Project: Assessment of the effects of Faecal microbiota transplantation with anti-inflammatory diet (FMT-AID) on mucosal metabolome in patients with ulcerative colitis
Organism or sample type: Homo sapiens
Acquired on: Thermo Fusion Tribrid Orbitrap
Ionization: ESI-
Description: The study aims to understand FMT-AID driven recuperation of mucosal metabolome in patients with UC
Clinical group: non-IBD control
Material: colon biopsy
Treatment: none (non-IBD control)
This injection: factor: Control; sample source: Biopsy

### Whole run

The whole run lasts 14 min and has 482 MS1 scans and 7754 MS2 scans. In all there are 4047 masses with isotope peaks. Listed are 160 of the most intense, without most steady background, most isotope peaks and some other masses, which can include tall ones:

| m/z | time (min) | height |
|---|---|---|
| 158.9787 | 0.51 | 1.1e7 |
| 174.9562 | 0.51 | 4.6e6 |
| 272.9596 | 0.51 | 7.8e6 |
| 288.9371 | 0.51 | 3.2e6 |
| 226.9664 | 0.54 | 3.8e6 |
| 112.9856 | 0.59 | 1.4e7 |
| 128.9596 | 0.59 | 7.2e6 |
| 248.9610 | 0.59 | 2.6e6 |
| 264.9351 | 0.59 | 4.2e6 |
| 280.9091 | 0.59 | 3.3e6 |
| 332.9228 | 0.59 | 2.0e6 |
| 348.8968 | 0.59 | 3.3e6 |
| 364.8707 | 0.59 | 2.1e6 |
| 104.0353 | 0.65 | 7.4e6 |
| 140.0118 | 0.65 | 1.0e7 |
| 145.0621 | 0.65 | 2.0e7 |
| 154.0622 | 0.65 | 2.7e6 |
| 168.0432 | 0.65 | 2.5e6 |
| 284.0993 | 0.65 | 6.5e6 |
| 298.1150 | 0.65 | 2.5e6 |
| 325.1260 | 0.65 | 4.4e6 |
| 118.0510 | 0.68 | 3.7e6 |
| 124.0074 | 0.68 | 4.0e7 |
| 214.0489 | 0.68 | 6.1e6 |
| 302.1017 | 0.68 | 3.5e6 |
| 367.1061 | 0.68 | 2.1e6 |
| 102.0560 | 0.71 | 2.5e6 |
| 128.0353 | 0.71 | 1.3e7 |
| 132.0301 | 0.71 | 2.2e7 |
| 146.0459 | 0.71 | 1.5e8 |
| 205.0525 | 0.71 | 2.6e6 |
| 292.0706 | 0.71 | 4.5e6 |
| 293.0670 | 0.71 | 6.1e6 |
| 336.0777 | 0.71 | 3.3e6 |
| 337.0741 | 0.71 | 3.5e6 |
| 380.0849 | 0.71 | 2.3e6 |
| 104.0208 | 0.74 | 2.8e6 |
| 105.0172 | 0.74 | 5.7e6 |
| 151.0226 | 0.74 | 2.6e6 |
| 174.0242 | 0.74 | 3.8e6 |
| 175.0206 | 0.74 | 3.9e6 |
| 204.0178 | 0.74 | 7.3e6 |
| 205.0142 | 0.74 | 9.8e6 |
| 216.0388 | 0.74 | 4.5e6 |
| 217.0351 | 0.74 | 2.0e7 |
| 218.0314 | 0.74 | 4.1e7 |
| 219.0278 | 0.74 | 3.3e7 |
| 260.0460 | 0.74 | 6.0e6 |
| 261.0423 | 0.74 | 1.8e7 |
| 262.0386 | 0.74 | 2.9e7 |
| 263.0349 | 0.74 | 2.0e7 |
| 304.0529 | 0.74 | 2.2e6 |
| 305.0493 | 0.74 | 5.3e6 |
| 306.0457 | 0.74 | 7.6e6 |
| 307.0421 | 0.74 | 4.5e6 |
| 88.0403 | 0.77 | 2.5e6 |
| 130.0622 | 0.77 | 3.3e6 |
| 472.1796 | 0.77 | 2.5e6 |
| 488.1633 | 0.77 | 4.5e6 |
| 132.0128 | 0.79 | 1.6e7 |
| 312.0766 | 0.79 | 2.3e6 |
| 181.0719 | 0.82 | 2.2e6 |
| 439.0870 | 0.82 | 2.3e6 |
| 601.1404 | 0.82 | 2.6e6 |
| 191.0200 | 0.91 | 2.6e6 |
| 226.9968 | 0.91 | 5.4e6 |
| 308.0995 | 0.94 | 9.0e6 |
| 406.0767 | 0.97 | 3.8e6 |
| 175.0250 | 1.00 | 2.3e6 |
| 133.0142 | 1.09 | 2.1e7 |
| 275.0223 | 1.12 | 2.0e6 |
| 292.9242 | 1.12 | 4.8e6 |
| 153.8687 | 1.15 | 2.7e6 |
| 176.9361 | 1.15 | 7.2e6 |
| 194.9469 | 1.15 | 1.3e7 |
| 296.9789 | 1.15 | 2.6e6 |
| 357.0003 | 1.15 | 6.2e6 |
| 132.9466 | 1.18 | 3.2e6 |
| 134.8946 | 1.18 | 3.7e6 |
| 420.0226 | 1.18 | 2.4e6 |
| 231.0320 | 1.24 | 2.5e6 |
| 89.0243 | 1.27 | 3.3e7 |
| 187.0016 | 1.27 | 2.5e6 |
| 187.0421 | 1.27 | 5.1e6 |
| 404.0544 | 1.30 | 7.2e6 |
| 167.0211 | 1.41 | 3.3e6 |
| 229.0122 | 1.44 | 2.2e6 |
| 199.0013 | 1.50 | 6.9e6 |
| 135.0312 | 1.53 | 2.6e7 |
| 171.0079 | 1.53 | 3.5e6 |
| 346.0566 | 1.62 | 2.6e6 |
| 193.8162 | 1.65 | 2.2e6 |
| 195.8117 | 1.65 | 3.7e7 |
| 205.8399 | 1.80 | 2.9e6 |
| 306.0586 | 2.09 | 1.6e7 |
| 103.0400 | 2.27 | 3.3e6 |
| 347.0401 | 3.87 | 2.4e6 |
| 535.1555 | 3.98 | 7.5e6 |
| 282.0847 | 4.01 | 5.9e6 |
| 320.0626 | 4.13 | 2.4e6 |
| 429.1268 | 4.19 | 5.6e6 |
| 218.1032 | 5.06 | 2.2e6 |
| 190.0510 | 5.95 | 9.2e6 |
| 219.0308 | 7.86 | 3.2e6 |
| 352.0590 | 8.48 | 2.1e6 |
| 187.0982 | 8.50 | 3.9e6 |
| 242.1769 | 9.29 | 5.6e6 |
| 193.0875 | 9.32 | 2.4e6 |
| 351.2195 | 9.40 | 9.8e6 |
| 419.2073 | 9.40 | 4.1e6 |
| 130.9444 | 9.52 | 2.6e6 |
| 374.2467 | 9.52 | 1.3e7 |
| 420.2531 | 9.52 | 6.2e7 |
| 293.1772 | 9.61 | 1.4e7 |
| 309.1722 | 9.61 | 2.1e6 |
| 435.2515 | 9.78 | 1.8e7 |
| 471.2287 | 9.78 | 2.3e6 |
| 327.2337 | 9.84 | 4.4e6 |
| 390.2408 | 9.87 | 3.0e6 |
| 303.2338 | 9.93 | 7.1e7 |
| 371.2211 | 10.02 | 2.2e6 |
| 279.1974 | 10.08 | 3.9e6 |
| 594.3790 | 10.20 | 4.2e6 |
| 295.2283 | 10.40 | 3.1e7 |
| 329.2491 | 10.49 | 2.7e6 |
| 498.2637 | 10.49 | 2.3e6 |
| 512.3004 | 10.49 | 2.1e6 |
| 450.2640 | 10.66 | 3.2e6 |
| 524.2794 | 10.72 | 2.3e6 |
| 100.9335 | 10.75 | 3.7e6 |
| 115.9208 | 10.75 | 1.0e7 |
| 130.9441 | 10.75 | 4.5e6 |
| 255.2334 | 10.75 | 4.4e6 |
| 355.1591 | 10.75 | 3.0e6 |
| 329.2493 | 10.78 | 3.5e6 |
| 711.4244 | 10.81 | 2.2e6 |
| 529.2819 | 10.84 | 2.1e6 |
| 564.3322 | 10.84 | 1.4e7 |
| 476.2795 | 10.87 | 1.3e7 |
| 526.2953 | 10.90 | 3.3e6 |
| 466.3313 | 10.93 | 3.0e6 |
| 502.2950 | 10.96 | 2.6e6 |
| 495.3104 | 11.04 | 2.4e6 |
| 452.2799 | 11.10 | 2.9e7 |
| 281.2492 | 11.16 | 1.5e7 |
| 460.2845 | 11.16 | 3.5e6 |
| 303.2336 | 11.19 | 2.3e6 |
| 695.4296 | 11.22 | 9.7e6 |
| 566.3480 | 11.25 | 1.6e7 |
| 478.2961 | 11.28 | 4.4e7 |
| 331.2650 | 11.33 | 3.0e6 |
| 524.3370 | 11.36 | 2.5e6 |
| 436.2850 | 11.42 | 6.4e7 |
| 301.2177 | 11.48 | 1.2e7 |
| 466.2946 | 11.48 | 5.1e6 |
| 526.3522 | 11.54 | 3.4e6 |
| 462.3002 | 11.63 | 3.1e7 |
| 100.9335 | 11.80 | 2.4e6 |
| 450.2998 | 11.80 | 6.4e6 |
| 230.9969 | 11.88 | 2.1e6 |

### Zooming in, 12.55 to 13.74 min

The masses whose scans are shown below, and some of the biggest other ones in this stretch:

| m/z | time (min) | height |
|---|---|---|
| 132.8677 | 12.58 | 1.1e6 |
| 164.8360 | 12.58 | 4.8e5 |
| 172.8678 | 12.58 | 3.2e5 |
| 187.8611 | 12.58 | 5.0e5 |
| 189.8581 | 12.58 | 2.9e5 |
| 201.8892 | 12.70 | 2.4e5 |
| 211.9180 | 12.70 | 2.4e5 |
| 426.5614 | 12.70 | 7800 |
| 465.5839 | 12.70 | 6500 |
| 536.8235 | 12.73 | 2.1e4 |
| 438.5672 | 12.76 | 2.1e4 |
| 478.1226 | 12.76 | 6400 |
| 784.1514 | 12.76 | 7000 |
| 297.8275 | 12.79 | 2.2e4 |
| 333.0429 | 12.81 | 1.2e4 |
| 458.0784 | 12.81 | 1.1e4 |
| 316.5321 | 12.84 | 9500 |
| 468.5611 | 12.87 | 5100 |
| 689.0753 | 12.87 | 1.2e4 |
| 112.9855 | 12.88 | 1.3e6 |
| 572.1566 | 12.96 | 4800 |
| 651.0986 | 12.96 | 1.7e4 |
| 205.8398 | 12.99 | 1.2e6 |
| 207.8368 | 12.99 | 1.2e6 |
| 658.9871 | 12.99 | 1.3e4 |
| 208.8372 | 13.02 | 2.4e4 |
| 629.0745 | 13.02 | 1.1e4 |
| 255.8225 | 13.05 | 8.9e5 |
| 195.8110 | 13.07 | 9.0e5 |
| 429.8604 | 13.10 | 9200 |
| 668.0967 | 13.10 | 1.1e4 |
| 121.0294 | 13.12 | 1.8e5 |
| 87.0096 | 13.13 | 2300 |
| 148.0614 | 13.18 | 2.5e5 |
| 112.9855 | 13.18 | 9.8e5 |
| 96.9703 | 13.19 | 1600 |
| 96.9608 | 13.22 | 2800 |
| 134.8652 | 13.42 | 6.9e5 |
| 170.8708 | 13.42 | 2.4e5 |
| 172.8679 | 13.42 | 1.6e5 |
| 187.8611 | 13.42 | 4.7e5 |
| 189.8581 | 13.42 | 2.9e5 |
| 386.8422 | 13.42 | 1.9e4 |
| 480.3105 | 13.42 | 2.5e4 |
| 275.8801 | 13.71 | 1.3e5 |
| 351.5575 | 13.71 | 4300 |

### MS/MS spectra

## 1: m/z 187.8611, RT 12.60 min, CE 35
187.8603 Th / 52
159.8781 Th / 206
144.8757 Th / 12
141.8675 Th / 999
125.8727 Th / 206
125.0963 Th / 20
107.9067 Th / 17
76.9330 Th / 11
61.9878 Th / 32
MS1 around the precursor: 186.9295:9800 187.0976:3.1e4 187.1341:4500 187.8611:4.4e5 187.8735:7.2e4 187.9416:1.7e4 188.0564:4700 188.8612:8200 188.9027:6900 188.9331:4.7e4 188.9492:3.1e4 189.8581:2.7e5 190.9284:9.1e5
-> Likely inorganic or metal-containing ion.

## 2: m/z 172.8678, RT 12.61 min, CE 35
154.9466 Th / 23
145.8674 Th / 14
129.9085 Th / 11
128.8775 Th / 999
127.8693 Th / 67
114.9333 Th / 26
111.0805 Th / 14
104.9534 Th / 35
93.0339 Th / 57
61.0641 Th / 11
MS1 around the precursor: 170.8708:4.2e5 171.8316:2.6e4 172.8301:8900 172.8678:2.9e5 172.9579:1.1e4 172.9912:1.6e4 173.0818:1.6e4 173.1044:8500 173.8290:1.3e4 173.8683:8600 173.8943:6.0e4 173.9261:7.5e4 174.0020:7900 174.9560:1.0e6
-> Likely inorganic or metal-containing ion.

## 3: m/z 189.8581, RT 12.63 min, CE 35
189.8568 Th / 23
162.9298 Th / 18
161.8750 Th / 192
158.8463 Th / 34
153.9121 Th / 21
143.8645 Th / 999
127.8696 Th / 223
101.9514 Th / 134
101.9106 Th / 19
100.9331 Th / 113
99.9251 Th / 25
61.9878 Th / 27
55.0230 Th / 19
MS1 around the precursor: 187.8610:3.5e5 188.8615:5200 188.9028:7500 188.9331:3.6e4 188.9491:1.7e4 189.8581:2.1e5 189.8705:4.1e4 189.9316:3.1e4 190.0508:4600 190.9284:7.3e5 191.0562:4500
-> Likely inorganic or metal-containing ion.

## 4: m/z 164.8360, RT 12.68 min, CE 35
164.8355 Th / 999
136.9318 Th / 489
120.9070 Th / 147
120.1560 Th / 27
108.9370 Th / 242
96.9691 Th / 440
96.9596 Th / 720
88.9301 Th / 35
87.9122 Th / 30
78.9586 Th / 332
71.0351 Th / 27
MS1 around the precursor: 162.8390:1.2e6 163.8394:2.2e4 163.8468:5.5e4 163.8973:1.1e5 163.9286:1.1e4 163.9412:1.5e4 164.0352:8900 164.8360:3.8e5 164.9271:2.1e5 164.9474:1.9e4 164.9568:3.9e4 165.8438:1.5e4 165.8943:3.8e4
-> Likely inorganic or metal-containing ion.

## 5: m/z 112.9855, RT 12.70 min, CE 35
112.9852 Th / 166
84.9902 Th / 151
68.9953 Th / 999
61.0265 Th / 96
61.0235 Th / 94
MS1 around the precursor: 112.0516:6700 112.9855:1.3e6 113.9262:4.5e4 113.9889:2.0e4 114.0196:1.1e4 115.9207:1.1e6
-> C2F3O2-; most likely C2HF3O2 as [M-H]-. No structure assigned.
Structure candidates for C2HF3O2 [M-H]-, most likely first:
Trifluoroacetic acid, O=C(O)C(F)(F)F, p=0.41
2,2-difluoro-2-hydroxyacetyl fluoride, O=C(F)C(O)(F)F, p=0.18
difluoromethyl carbonofluoridate, O=C(F)OC(F)F, p=0.03
other, p=0.38
Peak assignments:
68.9953: CF3-
84.9902: CF3O-
112.9852: C2F3O2- (precursor)

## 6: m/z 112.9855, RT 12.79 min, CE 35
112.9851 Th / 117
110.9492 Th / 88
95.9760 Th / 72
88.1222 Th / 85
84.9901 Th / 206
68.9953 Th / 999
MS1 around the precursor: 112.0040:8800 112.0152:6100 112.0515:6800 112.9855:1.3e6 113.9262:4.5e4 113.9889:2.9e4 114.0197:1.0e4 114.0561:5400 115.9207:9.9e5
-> C2F3O2-; most likely C2HF3O2 as [M-H]-. No structure assigned. Likely class: Carboxylic acids and derivatives.
Structure candidates for C2HF3O2 [M-H]-, most likely first:
Trifluoroacetic acid, O=C(O)C(F)(F)F, p=0.41
2,2-difluoro-2-hydroxyacetyl fluoride, O=C(F)C(O)(F)F, p=0.20
other, p=0.39
Peak assignments:
68.9953: CF3-
84.9901: CF3O-
112.9851: C2F3O2- (precursor)

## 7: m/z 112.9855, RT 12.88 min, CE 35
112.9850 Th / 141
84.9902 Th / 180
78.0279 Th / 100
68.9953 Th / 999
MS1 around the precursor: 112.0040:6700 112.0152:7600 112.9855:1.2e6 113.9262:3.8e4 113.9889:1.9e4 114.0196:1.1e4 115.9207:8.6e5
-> C2F3O2-; most likely C2HF3O2 as [M-H]-. No structure assigned. Likely class: Carboxylic acids and derivatives.
Structure candidates for C2HF3O2 [M-H]-, most likely first:
Trifluoroacetic acid, O=C(O)C(F)(F)F, p=0.49
2,2-difluoro-2-hydroxyacetyl fluoride, O=C(F)C(O)(F)F, p=0.20
other, p=0.31
Peak assignments:
68.9953: CF3-
84.9902: CF3O-
112.9850: C2F3O2- (precursor)

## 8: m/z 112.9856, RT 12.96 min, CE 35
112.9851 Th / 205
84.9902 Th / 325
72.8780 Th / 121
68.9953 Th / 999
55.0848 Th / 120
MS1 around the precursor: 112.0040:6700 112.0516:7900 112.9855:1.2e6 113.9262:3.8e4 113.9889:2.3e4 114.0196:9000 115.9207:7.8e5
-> C2F3O2-; most likely C2HF3O2 as [M-H]-. No structure assigned.
Structure candidates for C2HF3O2 [M-H]-, most likely first:
Trifluoroacetic acid, O=C(O)C(F)(F)F, p=0.41
2,2-difluoro-2-hydroxyacetyl fluoride, O=C(F)C(O)(F)F, p=0.22
difluoromethyl carbonofluoridate, O=C(F)OC(F)F, p=0.03
other, p=0.34
Peak assignments:
68.9953: CF3-
84.9902: CF3O-
112.9851: C2F3O2- (precursor)

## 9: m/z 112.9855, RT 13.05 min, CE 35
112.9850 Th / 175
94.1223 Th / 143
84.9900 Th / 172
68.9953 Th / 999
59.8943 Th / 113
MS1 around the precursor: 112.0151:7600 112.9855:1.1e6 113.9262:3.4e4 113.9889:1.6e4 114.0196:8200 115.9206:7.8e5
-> C2F3O2-; most likely C2HF3O2 as [M-H]-. No structure assigned. Likely class: Carboxylic acids and derivatives.
Structure candidates for C2HF3O2 [M-H]-, most likely first:
Trifluoroacetic acid, O=C(O)C(F)(F)F, p=0.41
2,2-difluoro-2-hydroxyacetyl fluoride, O=C(F)C(O)(F)F, p=0.19
other, p=0.40
Peak assignments:
68.9953: CF3-
84.9900: CF3O-
112.9850: C2F3O2- (precursor)

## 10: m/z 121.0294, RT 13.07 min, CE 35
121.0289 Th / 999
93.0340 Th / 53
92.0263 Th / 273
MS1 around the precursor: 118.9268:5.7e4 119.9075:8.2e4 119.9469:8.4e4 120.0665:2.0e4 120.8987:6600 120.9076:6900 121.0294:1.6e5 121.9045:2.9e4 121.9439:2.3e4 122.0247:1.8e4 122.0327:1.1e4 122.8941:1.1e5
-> C7H5O2-; most likely C7H6O2 as [M-H]-. No structure assigned. Likely class: Organooxygen compounds.
Structure candidates for C7H6O2 [M-H]-, most likely first:
4-hydroxybenzaldehyde, O=Cc1ccc(O)cc1, p=0.31
3-Hydroxybenzaldehyde, O=Cc1cccc(O)c1, p=0.15
5-(hydroxymethylidene)cyclopenta-1,3-diene-1-carbaldehyde, O=CC1=CC=CC1=CO, p=0.03
other, p=0.51
Peak assignments:
92.0263: C6H4O-•
93.0340: C6H5O-
121.0289: C7H5O2- (precursor)

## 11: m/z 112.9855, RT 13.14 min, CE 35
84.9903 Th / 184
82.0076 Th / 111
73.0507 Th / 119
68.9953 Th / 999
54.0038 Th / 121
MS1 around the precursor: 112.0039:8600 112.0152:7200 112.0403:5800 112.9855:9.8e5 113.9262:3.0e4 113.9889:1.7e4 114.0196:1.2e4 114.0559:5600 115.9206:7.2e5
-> C2F3O2-; most likely C2HF3O2 as [M-H]-. No structure assigned. Likely class: Carboxylic acids and derivatives.
Structure candidates for C2HF3O2 [M-H]-, most likely first:
Trifluoroacetic acid, O=C(O)C(F)(F)F, p=0.41
2,2-difluoro-2-hydroxyacetyl fluoride, O=C(F)C(O)(F)F, p=0.21
other, p=0.38
Peak assignments:
68.9953: CF3-
84.9903: CF3O-

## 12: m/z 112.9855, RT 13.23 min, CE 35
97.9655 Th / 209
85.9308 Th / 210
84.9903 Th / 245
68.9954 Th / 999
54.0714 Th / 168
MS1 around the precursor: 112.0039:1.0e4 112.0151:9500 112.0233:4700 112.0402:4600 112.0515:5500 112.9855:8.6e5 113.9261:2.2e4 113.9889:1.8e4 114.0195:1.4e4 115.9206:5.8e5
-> C2F3O2-; most likely C2HF3O2 as [M-H]-. No structure assigned.
Structure candidates for C2HF3O2 [M-H]-, most likely first:
Trifluoroacetic acid, O=C(O)C(F)(F)F, p=0.41
2,2-difluoro-2-hydroxyacetyl fluoride, O=C(F)C(O)(F)F, p=0.25
other, p=0.34
Peak assignments:
68.9954: CF3-
84.9903: CF3O-

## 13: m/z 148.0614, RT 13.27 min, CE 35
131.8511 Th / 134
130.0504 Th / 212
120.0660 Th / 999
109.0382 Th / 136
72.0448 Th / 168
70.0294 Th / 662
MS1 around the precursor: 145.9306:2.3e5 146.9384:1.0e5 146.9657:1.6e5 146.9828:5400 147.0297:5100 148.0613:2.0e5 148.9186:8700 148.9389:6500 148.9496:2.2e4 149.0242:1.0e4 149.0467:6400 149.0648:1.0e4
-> Best ion formula, uncertain: C5H10NO4-.
Structure candidates for C5H11NO4 [M-H]-, most likely first:
N-[1,3-dihydroxy-2-(hydroxymethyl)propan-2-yl]formamide, O=CNC(CO)(CO)CO, p=0.24
N-(2,3,4-trihydroxybutyl)formamide, O=CNCC(O)C(O)CO, p=0.10
N-(1,3,4-trihydroxybutan-2-yl)formamide, O=CNC(CO)C(O)CO, p=0.04
other, p=0.62
Peak assignments:
70.0294: C3H4NO-
72.0448: C3H6NO-
120.0660: C4H10NO3-
130.0504: C5H8NO3-

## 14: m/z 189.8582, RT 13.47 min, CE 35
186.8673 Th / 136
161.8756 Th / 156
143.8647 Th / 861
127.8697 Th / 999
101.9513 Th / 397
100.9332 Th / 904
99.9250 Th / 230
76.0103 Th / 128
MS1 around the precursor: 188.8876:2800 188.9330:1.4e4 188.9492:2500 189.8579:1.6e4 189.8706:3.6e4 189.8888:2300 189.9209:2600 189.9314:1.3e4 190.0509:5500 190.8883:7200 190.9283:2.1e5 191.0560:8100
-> Likely inorganic or metal-containing ion. The spectrum may be mixed.

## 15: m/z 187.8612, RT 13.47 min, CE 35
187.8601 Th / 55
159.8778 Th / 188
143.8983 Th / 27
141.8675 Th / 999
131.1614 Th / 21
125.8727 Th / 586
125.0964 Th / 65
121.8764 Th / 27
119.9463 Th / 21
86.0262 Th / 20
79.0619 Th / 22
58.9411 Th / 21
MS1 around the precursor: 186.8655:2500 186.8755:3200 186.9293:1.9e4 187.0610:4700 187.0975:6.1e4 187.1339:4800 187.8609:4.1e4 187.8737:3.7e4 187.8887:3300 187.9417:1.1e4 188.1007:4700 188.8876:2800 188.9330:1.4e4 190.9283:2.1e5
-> Likely inorganic or metal-containing ion. The spectrum may be mixed.

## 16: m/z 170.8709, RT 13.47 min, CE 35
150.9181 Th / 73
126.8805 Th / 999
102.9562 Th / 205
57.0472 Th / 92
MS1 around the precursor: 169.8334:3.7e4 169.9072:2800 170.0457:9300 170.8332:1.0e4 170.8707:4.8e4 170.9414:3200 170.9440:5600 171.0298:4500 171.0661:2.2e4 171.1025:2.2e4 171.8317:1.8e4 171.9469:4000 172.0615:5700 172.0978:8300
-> Likely inorganic or metal-containing ion. The spectrum may be mixed.

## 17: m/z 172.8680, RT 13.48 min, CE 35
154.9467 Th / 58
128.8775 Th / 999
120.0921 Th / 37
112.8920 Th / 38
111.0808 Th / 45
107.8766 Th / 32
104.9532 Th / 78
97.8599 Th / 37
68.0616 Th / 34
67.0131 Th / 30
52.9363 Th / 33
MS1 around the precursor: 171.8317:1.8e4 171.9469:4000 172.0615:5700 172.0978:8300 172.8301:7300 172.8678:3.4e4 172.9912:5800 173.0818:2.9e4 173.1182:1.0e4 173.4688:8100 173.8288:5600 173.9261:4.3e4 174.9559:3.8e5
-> Likely inorganic or metal-containing ion. The spectrum may be mixed.

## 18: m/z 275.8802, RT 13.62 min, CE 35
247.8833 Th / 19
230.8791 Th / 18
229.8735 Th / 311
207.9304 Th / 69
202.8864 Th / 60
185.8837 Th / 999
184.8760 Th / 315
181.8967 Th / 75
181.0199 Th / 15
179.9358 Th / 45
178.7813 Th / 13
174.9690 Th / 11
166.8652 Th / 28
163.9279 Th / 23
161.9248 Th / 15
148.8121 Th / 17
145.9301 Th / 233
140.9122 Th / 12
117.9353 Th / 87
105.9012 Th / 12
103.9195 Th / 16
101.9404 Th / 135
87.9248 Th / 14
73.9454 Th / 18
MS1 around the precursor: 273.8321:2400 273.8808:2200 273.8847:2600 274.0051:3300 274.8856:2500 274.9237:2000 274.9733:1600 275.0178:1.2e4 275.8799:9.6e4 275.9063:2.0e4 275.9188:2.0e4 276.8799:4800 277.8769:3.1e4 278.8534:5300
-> Likely inorganic or metal-containing ion.

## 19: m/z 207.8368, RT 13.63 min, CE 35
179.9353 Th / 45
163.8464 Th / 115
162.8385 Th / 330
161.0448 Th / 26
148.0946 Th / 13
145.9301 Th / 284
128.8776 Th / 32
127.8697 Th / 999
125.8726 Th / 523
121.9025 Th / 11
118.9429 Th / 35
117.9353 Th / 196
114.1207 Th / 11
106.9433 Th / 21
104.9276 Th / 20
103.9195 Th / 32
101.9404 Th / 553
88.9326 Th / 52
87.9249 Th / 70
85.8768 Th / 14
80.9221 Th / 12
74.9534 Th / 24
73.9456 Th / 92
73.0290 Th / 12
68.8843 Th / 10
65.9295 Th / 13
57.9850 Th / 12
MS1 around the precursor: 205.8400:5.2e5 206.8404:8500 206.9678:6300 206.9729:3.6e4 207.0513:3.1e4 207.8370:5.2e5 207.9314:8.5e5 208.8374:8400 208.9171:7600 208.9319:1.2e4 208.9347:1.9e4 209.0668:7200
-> Likely inorganic or metal-containing ion. The spectrum may be mixed.

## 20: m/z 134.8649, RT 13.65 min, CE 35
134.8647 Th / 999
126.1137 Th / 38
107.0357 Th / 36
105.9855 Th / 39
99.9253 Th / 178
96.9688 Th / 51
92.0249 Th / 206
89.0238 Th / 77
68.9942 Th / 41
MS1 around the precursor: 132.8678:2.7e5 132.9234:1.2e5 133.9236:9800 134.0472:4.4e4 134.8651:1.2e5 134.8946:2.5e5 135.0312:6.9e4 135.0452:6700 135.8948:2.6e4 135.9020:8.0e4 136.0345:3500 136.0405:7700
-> Likely inorganic or metal-containing ion. A better scan would help confirm this. The spectrum may be mixed.

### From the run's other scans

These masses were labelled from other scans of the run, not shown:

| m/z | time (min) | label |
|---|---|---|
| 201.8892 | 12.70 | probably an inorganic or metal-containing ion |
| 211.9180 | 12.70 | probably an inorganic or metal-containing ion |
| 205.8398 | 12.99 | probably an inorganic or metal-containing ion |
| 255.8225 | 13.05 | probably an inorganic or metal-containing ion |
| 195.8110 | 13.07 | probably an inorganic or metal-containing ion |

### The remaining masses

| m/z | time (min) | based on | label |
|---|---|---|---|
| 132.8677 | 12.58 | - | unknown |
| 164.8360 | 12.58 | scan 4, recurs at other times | probably an inorganic or metal-containing ion (perhaps background, or a peak's tail) |
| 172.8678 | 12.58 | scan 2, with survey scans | probably an isotope peak of 170.8708 |
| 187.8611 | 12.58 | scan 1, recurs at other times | probably an inorganic or metal-containing ion (perhaps background, or a peak's tail) |
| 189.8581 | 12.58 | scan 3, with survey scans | probably an isotope peak of 187.8611 |
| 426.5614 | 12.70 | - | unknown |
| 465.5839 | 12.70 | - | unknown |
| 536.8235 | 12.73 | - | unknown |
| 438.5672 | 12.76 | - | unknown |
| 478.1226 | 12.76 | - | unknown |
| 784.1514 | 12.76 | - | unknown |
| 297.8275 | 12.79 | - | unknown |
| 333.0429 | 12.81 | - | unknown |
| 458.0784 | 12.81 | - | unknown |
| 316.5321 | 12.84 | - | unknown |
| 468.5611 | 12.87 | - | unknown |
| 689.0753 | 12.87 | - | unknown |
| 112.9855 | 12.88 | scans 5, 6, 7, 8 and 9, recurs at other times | probably C2HF3O2 [M-H]- (perhaps background, or a peak's tail) |
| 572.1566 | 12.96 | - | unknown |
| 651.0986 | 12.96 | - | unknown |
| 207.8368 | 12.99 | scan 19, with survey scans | probably an isotope peak of 205.8398 |
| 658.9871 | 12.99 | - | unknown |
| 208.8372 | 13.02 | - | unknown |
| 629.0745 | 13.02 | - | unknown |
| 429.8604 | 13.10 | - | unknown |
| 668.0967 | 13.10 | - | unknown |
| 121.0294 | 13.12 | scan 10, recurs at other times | probably C7H6O2 [M-H]- (perhaps background, or a peak's tail) |
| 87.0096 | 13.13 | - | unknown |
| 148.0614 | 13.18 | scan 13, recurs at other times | tentatively C5H10NO4- (perhaps background, or a peak's tail) |
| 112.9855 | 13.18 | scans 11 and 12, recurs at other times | probably C2HF3O2 [M-H]- (perhaps background, or a peak's tail) |
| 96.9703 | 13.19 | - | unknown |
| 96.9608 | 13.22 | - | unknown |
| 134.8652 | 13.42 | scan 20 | probably an inorganic or metal-containing ion |
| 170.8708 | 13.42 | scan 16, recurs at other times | probably an inorganic or metal-containing ion (perhaps background, or a peak's tail) |
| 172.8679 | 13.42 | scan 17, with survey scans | probably an isotope peak of 170.8708 |
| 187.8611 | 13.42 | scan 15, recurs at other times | probably an inorganic or metal-containing ion (perhaps background, or a peak's tail) |
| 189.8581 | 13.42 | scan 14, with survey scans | probably an isotope peak of 187.8611 |
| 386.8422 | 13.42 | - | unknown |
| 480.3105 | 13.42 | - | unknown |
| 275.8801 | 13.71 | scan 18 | probably an inorganic or metal-containing ion |
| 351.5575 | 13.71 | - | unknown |